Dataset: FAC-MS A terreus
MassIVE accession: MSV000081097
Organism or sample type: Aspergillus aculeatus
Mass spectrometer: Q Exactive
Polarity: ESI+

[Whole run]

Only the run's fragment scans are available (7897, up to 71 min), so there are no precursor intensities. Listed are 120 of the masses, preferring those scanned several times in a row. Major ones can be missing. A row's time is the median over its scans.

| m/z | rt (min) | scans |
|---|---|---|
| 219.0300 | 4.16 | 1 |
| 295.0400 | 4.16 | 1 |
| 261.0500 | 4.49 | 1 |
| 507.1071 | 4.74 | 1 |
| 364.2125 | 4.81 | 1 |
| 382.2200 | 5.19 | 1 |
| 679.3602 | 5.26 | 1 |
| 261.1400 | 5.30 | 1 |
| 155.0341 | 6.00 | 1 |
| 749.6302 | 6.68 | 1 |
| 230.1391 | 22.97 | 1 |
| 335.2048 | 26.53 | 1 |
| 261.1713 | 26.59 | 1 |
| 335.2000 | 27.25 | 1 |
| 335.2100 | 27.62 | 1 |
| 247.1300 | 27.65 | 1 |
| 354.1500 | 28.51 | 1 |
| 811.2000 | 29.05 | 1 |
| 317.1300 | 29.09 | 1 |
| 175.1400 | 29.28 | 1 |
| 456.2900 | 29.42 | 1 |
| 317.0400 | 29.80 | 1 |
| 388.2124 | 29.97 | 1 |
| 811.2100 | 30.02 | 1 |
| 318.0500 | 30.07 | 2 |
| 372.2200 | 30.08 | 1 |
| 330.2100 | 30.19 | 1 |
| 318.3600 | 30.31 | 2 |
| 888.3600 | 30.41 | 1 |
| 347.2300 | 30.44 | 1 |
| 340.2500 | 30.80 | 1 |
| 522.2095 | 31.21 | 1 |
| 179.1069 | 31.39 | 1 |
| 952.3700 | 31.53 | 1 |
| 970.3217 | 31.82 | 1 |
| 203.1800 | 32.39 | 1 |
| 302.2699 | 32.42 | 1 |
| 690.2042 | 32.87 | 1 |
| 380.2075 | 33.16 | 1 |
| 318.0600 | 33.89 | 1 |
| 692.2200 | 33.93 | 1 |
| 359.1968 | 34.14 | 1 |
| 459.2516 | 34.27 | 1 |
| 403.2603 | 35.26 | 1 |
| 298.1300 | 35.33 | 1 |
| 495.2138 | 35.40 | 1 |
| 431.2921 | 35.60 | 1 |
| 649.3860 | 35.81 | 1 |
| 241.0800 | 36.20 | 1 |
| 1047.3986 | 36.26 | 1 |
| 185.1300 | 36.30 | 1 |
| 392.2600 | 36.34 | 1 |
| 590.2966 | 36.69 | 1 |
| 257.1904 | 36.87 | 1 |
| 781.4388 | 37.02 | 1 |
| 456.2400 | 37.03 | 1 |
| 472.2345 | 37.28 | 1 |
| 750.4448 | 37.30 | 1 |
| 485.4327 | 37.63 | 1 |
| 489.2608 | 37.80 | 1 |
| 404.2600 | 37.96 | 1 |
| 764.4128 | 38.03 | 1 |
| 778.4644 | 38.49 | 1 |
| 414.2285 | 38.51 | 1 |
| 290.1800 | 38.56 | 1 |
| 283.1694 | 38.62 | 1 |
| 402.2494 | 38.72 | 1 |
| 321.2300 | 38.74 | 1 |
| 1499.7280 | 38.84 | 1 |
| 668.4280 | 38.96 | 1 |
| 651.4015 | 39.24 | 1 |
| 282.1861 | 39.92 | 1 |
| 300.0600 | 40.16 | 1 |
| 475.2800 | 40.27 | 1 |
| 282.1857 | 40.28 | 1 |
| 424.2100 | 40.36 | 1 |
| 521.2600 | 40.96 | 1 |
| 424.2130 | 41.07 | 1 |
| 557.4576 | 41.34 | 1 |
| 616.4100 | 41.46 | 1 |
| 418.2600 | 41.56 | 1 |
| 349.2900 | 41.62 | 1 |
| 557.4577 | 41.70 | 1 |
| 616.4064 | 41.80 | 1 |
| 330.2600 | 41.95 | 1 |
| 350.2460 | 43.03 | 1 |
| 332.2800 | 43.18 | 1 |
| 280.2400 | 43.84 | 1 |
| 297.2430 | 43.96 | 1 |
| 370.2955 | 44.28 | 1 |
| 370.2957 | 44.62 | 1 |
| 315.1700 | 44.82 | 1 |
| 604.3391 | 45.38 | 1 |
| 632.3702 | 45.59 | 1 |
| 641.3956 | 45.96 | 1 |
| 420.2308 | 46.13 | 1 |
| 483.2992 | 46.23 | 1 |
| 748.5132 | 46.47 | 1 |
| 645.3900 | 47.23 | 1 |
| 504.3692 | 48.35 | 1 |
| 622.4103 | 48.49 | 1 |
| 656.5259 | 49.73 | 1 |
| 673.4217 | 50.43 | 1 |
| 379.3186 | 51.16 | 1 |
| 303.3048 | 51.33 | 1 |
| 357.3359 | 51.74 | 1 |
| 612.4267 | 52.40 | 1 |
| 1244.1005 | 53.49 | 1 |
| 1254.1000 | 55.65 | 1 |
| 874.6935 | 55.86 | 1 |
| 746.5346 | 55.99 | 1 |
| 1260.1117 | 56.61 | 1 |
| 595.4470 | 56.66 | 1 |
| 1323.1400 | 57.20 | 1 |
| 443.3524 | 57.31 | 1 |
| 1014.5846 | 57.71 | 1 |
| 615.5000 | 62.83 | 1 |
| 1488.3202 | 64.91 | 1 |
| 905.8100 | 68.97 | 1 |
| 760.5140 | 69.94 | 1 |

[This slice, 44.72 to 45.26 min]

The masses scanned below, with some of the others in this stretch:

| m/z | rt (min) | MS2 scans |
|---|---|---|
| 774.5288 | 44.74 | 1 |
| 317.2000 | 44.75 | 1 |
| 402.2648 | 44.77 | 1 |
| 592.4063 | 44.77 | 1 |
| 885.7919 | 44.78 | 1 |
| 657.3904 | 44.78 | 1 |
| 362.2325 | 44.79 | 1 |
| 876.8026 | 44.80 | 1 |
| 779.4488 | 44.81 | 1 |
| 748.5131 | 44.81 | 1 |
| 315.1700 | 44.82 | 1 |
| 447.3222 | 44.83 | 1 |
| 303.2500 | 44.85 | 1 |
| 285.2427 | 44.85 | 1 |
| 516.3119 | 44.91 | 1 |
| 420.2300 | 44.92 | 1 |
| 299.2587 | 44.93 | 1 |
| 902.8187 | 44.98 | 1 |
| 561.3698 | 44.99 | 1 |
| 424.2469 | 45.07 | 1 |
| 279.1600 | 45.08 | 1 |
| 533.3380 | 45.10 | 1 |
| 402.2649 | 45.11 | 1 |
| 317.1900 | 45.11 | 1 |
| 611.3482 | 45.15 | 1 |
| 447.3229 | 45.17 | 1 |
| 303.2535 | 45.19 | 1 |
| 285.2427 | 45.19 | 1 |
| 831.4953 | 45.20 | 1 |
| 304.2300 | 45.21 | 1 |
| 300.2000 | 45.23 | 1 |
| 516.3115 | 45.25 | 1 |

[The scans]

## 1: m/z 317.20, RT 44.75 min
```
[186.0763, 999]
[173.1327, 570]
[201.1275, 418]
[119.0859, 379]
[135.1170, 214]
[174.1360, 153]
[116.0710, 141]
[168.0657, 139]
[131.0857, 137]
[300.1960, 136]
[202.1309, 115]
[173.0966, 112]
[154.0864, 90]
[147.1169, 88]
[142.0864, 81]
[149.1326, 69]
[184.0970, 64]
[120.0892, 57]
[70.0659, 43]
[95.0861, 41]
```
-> Low-mass fragments fit 149.1326 C11H17+, 147.1169 C11H15+, 131.0857 C10H11+, 119.0859 C9H11+, 116.0710 C5H10NO2+. No confident formula. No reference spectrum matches.

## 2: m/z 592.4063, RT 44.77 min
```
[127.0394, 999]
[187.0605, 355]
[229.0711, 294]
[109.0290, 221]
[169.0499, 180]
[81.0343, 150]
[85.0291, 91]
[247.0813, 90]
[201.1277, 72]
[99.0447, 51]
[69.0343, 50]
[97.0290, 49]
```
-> Low-mass fragments fit 127.0394 C6H7O3+, 109.0290 C6H5O2+, 99.0447 C5H7O2+, 85.0291 C4H5O2+, 81.0343 C5H5O+. No confident formula. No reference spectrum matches.

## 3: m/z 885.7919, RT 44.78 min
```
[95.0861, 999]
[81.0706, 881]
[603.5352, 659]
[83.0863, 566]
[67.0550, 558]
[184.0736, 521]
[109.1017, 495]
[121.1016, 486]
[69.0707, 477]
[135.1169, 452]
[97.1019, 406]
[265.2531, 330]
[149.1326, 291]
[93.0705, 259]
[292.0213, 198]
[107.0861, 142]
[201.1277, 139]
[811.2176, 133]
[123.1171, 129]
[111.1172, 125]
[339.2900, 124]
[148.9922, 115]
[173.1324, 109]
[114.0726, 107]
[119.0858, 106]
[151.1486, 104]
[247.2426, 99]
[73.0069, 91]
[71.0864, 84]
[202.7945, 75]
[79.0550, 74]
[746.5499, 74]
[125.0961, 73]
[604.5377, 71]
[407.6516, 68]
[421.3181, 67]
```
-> C57H104O6, [M+H]+: TG 54:3 or an isomer (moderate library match). Class: triacylglycerol.
Annotated peaks: 603.5352 C39H71O4+ | 265.2531 C18H33O+ | 247.2426 C18H31+ | 149.1326 C11H17+ | 123.1171 C9H15+ | 121.1016 C9H13+ | 111.1172 C8H15+ | 109.1017 C8H13+ | 97.1019 C7H13+ | 95.0861 C7H11+ | 83.0863 C6H11+ | 81.0706 C6H9+ | 69.0707 C5H9+ | 67.0550 C5H7+

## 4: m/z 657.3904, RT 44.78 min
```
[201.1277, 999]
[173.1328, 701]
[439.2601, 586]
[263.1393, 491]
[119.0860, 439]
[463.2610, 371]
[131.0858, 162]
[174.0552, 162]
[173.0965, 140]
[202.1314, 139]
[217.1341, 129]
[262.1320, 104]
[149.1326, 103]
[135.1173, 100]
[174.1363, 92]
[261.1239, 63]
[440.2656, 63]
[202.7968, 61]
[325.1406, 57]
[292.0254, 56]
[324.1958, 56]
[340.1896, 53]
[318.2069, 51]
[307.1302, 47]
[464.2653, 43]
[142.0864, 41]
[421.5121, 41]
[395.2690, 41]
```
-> Low-mass fragments fit 149.1326 C11H17+, 131.0858 C10H11+, 119.0860 C9H11+. No confident formula. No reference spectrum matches.

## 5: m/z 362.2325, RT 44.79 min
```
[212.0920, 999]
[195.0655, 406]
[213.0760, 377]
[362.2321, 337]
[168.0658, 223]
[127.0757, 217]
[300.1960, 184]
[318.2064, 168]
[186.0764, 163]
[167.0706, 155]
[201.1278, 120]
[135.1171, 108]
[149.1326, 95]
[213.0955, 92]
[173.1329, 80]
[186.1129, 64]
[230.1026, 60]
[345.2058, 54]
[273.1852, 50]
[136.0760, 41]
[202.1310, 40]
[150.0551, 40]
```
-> Low-mass fragments fit 149.1326 C11H17+. No confident formula. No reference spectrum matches.

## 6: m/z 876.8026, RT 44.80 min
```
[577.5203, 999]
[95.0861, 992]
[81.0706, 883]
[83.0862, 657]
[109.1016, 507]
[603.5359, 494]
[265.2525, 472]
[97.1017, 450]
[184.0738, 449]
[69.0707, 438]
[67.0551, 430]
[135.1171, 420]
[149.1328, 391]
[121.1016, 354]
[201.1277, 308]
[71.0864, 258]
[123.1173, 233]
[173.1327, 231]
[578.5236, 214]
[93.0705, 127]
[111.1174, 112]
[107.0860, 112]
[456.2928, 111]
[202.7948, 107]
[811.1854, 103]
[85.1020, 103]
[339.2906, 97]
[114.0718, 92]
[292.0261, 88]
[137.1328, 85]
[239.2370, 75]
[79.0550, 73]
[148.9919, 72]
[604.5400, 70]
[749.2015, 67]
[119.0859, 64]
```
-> [M+NH4]+ of TG 52:2, C55H102O6 (rule-based lipid annotation).
Annotated peaks: 603.5359 C39H71O4+ | 577.5203 C37H69O4+ | 339.2906 C21H39O3+ | 239.2370 C16H31O+ | 201.1277 C14H17O+ | 149.1328 C11H17+ | 137.1328 C10H17+ | 123.1173 C9H15+ | 121.1016 C9H13+ | 119.0859 C9H11+ | 111.1174 C8H15+ | 109.1016 C8H13+ | 107.0860 C8H11+ | 97.1017 C7H13+ | 95.0861 C7H11+ | 93.0705 C7H9+ | 85.1020 C6H13+ | 83.0862 C6H11+ | 81.0706 C6H9+ | 79.0550 C6H7+ | 71.0864 C5H11+ | 69.0707 C5H9+ | 67.0551 C5H7+

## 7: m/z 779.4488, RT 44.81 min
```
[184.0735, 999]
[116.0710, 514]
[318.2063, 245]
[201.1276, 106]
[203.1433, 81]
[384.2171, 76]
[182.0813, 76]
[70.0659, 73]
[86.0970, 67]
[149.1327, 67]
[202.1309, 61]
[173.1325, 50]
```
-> Low-mass fragments fit 149.1327 C11H17+, 116.0710 C5H10NO2+, 86.0970 C5H12N+, 70.0659 C4H8N+. No confident formula. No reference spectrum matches.

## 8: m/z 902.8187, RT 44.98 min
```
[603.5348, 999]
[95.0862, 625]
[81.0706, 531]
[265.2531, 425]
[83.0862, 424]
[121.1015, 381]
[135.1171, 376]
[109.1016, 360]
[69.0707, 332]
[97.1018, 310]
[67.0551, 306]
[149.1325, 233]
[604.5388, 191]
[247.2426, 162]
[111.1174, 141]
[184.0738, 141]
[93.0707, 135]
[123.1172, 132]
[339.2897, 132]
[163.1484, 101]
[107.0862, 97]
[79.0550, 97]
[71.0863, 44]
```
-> triacylglycerol; TG 54:3; C57H104O6; [M+NH4]+. Sum composition; the individual chains are not resolved.
Annotated peaks: 603.5348 C39H71O4+ | 339.2897 C21H39O3+ | 265.2531 C18H33O+ | 247.2426 C18H31+ | 163.1484 C12H19+ | 149.1325 C11H17+ | 123.1172 C9H15+ | 121.1015 C9H13+ | 111.1174 C8H15+ | 109.1016 C8H13+ | 107.0862 C8H11+ | 97.1018 C7H13+ | 95.0862 C7H11+ | 93.0707 C7H9+ | 83.0862 C6H11+ | 81.0706 C6H9+ | 79.0550 C6H7+ | 71.0863 C5H11+ | 69.0707 C5H9+ | 67.0551 C5H7+

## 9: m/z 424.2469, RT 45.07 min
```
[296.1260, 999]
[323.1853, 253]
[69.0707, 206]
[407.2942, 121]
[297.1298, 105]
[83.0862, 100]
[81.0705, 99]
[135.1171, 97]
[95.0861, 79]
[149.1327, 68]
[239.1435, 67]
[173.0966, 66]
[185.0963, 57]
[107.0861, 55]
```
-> Low-mass fragments fit 149.1327 C11H17+, 107.0861 C8H11+, 95.0861 C7H11+, 83.0862 C6H11+, 81.0705 C6H9+, 69.0707 C5H9+. No confident formula. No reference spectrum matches.

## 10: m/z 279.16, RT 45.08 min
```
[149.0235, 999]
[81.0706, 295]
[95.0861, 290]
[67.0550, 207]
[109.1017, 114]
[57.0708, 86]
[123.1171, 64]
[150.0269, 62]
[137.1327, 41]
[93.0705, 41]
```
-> Level 3: C16H22O4 | [M+H]+ | Dibutyl phthalate or isomer | CCCCOC(=O)c1ccccc1C(=O)OCCCC. Compound class: Benzenoids > Benzene and substituted derivatives.
Annotated peaks: 149.0235 C8H5O3+ loss of C8H18O | 137.1327 C10H17+ loss of C6H6O4 | 123.1171 C9H15+ loss of C7H8O4 | 109.1017 C8H13+ loss of C8H10O4 | 95.0861 C7H11+ loss of C9H12O4 | 93.0705 C7H9+ loss of C9H14O4 | 81.0706 C6H9+ loss of C10H14O4 | 67.0550 C5H7+

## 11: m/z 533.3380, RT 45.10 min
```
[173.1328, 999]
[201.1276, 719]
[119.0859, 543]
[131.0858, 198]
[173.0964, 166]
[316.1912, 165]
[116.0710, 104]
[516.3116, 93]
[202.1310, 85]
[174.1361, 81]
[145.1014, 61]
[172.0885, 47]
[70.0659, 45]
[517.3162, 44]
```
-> Low-mass fragments fit 145.1014 C11H13+, 131.0858 C10H11+, 119.0859 C9H11+, 116.0710 C5H10NO2+. No confident formula. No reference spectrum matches.

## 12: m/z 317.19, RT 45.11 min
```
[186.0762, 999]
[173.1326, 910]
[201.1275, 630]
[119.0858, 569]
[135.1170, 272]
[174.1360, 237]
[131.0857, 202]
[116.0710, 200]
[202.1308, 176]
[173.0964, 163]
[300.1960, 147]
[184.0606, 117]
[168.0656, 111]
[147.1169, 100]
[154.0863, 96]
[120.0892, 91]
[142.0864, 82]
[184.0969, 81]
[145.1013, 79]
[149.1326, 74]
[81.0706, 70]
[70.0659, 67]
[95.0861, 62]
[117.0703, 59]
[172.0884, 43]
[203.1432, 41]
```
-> Low-mass fragments fit 149.1326 C11H17+, 147.1169 C11H15+, 145.1013 C11H13+, 131.0857 C10H11+, 119.0858 C9H11+, 117.0703 C9H9+, 116.0710 C5H10NO2+, 95.0861 C7H11+, 81.0706 C6H9+, 70.0659 C4H8N+. No confident formula. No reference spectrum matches.

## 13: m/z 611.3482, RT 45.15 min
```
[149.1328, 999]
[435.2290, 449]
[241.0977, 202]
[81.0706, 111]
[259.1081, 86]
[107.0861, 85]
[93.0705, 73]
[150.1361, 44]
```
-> Low-mass fragments fit 149.1328 C11H17+, 107.0861 C8H11+, 93.0705 C7H9+, 81.0706 C6H9+. No confident formula. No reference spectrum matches.

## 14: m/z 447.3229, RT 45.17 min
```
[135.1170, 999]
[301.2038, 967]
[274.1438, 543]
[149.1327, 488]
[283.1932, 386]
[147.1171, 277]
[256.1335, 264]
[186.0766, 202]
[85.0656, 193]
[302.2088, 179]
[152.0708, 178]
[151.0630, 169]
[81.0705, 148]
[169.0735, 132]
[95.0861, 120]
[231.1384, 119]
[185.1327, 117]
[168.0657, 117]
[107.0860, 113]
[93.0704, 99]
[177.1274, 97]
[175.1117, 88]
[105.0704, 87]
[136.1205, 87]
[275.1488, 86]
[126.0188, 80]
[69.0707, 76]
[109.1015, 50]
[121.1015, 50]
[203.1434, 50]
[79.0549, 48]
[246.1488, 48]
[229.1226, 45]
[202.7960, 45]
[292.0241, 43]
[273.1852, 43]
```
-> Low-mass fragments fit 149.1327 C11H17+, 147.1171 C11H15+, 126.0188 C5H4NO3+, 109.1015 C8H13+, 107.0860 C8H11+, 105.0704 C8H9+, 95.0861 C7H11+, 93.0704 C7H9+, 85.0656 C5H9O+, 81.0705 C6H9+, 69.0707 C5H9+. No confident formula. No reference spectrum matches.

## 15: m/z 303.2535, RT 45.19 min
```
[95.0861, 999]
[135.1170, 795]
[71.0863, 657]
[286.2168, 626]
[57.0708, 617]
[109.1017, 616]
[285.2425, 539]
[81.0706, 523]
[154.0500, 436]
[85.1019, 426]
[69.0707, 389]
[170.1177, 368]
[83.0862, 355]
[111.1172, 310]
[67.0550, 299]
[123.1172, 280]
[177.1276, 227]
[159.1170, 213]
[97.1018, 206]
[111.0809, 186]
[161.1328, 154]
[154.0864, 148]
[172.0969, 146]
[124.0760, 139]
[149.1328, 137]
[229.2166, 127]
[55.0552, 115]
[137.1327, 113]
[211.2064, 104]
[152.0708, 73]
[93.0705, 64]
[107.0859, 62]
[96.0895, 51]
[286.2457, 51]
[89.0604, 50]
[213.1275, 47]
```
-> Low-mass fragments fit 111.1172 C8H15+, 97.1018 C7H13+, 95.0861 C7H11+, 93.0705 C7H9+, 89.0604 C4H9O2+, 85.1019 C6H13+, 83.0862 C6H11+, 81.0706 C6H9+, 71.0863 C5H11+, 69.0707 C5H9+, 67.0550 C5H7+, 57.0708 C4H9+, 55.0552 C4H7+. No confident formula. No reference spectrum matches.

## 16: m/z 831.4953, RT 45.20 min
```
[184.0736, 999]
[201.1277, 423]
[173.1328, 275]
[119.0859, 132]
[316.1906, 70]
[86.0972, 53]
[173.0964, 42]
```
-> Low-mass fragments fit 119.0859 C9H11+, 86.0972 C5H12N+. No confident formula. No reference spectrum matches.

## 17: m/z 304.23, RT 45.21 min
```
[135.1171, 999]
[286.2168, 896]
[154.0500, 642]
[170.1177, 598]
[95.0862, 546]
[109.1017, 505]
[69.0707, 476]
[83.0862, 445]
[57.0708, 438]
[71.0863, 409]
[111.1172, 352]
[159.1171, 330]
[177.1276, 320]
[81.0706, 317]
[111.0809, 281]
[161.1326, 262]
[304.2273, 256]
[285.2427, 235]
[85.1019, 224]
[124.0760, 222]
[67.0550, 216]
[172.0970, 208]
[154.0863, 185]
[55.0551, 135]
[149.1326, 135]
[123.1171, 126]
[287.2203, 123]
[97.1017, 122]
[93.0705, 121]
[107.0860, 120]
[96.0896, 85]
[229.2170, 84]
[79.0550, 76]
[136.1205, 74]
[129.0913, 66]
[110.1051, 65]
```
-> Low-mass fragments fit 111.1172 C8H15+, 97.1017 C7H13+, 95.0862 C7H11+, 93.0705 C7H9+, 85.1019 C6H13+, 83.0862 C6H11+, 81.0706 C6H9+, 79.0550 C6H7+, 71.0863 C5H11+, 69.0707 C5H9+, 67.0550 C5H7+, 57.0708 C4H9+, 55.0551 C4H7+. No confident formula. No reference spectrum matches.

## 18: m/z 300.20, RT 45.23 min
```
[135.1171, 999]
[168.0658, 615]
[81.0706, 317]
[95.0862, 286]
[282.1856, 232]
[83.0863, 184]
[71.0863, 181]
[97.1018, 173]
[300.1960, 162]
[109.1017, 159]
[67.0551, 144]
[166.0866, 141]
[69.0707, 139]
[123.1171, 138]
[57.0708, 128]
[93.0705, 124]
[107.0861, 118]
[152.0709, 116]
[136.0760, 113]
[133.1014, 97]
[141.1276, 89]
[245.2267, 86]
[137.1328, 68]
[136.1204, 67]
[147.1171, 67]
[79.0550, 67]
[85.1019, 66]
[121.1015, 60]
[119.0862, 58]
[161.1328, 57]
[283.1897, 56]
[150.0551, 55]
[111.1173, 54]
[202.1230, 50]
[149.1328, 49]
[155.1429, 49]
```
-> Low-mass fragments fit 137.1328 C10H17+, 123.1171 C9H15+, 121.1015 C9H13+, 111.1173 C8H15+, 109.1017 C8H13+, 107.0861 C8H11+, 97.1018 C7H13+, 95.0862 C7H11+, 93.0705 C7H9+, 85.1019 C6H13+, 83.0863 C6H11+, 81.0706 C6H9+, 79.0550 C6H7+, 71.0863 C5H11+, 69.0707 C5H9+, 67.0551 C5H7+, 57.0708 C4H9+. No confident formula. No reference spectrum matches.

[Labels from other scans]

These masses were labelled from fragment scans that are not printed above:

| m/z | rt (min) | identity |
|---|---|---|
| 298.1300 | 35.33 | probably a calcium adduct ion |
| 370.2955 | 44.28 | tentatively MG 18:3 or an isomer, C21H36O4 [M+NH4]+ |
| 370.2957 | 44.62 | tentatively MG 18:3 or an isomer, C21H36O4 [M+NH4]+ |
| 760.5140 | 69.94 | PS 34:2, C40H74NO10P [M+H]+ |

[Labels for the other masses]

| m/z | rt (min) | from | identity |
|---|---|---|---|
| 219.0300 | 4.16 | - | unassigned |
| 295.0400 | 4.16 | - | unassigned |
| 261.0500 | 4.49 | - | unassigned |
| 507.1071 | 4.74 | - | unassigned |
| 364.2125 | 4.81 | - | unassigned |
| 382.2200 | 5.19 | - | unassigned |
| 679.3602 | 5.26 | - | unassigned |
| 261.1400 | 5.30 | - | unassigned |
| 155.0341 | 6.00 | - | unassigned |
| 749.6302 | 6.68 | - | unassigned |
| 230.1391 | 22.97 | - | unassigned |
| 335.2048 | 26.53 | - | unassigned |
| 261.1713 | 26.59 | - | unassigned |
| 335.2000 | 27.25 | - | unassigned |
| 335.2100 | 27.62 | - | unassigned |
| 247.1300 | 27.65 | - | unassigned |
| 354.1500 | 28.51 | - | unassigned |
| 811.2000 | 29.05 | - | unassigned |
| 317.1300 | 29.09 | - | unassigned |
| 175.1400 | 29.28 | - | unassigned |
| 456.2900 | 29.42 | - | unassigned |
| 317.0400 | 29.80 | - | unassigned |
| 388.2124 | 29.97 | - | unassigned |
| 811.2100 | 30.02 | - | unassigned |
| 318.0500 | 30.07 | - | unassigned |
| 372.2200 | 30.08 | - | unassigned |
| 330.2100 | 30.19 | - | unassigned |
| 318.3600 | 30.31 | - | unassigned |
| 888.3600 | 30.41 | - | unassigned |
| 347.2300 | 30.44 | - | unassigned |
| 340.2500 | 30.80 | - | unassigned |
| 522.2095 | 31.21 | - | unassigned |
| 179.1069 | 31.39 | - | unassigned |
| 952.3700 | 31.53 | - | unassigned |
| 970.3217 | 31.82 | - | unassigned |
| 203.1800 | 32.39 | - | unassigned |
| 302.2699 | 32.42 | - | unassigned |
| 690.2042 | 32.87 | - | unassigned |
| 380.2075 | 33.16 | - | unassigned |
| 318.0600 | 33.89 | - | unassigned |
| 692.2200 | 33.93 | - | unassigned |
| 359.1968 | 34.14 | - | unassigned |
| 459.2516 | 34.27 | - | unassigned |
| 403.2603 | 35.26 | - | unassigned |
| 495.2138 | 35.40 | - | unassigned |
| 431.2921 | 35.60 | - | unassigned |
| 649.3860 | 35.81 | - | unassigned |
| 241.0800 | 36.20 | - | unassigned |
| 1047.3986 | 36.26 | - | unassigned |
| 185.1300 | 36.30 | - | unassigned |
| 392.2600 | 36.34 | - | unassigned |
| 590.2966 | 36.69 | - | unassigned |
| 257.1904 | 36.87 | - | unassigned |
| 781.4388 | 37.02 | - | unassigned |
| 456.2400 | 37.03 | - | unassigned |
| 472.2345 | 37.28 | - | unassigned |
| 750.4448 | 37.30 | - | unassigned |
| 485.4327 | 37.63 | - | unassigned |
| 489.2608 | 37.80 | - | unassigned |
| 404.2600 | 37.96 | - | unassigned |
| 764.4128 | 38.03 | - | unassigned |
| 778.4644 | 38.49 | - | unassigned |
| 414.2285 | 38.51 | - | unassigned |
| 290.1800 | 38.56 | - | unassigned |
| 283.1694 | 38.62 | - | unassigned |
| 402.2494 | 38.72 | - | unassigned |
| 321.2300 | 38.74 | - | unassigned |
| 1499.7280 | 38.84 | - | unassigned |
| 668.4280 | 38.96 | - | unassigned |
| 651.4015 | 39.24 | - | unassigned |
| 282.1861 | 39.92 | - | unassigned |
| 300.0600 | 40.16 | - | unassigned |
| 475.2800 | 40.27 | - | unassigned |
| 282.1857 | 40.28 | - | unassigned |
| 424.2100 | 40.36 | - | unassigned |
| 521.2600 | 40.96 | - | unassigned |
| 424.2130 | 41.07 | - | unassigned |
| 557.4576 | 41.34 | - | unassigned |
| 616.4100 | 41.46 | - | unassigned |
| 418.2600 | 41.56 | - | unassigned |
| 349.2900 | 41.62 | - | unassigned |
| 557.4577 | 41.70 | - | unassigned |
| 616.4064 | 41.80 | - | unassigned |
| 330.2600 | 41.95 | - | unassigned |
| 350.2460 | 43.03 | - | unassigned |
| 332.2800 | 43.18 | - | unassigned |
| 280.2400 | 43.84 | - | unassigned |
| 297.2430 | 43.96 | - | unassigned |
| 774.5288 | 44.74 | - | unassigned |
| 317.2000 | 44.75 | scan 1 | unassigned |
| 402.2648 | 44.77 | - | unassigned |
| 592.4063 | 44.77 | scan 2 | unassigned |
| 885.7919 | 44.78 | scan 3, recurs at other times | tentatively TG 54:3 or an isomer, C57H104O6 [M+H]+ (perhaps background, or a peak's tail) |
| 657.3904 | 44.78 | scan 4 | unassigned |
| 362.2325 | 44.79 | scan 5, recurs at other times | unassigned (perhaps background, or a peak's tail) |
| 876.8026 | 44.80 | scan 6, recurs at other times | TG 52:2, C55H102O6 [M+NH4]+ (perhaps background, or a peak's tail) |
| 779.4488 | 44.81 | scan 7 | unassigned |
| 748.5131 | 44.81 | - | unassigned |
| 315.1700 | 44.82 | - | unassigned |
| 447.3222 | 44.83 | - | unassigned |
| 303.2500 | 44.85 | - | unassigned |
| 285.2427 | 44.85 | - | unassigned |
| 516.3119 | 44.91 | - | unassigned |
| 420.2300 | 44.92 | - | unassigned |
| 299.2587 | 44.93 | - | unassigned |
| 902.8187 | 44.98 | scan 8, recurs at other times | TG 54:3, C57H104O6 [M+NH4]+ (perhaps background, or a peak's tail) |
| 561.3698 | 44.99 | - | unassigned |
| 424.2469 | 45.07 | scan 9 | unassigned |
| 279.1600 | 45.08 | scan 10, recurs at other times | tentatively Dibutyl phthalate or an isomer, C16H22O4 [M+H]+, usually a lab contaminant (perhaps background, or a peak's tail) |
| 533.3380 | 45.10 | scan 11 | unassigned |
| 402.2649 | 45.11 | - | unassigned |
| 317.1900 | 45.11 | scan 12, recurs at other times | unassigned (perhaps background, or a peak's tail) |
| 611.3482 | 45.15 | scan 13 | unassigned |
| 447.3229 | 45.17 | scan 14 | unassigned |
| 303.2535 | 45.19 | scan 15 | unassigned |
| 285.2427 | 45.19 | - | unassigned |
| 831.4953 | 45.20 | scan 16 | unassigned |
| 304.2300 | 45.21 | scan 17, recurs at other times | unassigned (perhaps background, or a peak's tail) |
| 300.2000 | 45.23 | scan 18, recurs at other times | unassigned (perhaps background, or a peak's tail) |
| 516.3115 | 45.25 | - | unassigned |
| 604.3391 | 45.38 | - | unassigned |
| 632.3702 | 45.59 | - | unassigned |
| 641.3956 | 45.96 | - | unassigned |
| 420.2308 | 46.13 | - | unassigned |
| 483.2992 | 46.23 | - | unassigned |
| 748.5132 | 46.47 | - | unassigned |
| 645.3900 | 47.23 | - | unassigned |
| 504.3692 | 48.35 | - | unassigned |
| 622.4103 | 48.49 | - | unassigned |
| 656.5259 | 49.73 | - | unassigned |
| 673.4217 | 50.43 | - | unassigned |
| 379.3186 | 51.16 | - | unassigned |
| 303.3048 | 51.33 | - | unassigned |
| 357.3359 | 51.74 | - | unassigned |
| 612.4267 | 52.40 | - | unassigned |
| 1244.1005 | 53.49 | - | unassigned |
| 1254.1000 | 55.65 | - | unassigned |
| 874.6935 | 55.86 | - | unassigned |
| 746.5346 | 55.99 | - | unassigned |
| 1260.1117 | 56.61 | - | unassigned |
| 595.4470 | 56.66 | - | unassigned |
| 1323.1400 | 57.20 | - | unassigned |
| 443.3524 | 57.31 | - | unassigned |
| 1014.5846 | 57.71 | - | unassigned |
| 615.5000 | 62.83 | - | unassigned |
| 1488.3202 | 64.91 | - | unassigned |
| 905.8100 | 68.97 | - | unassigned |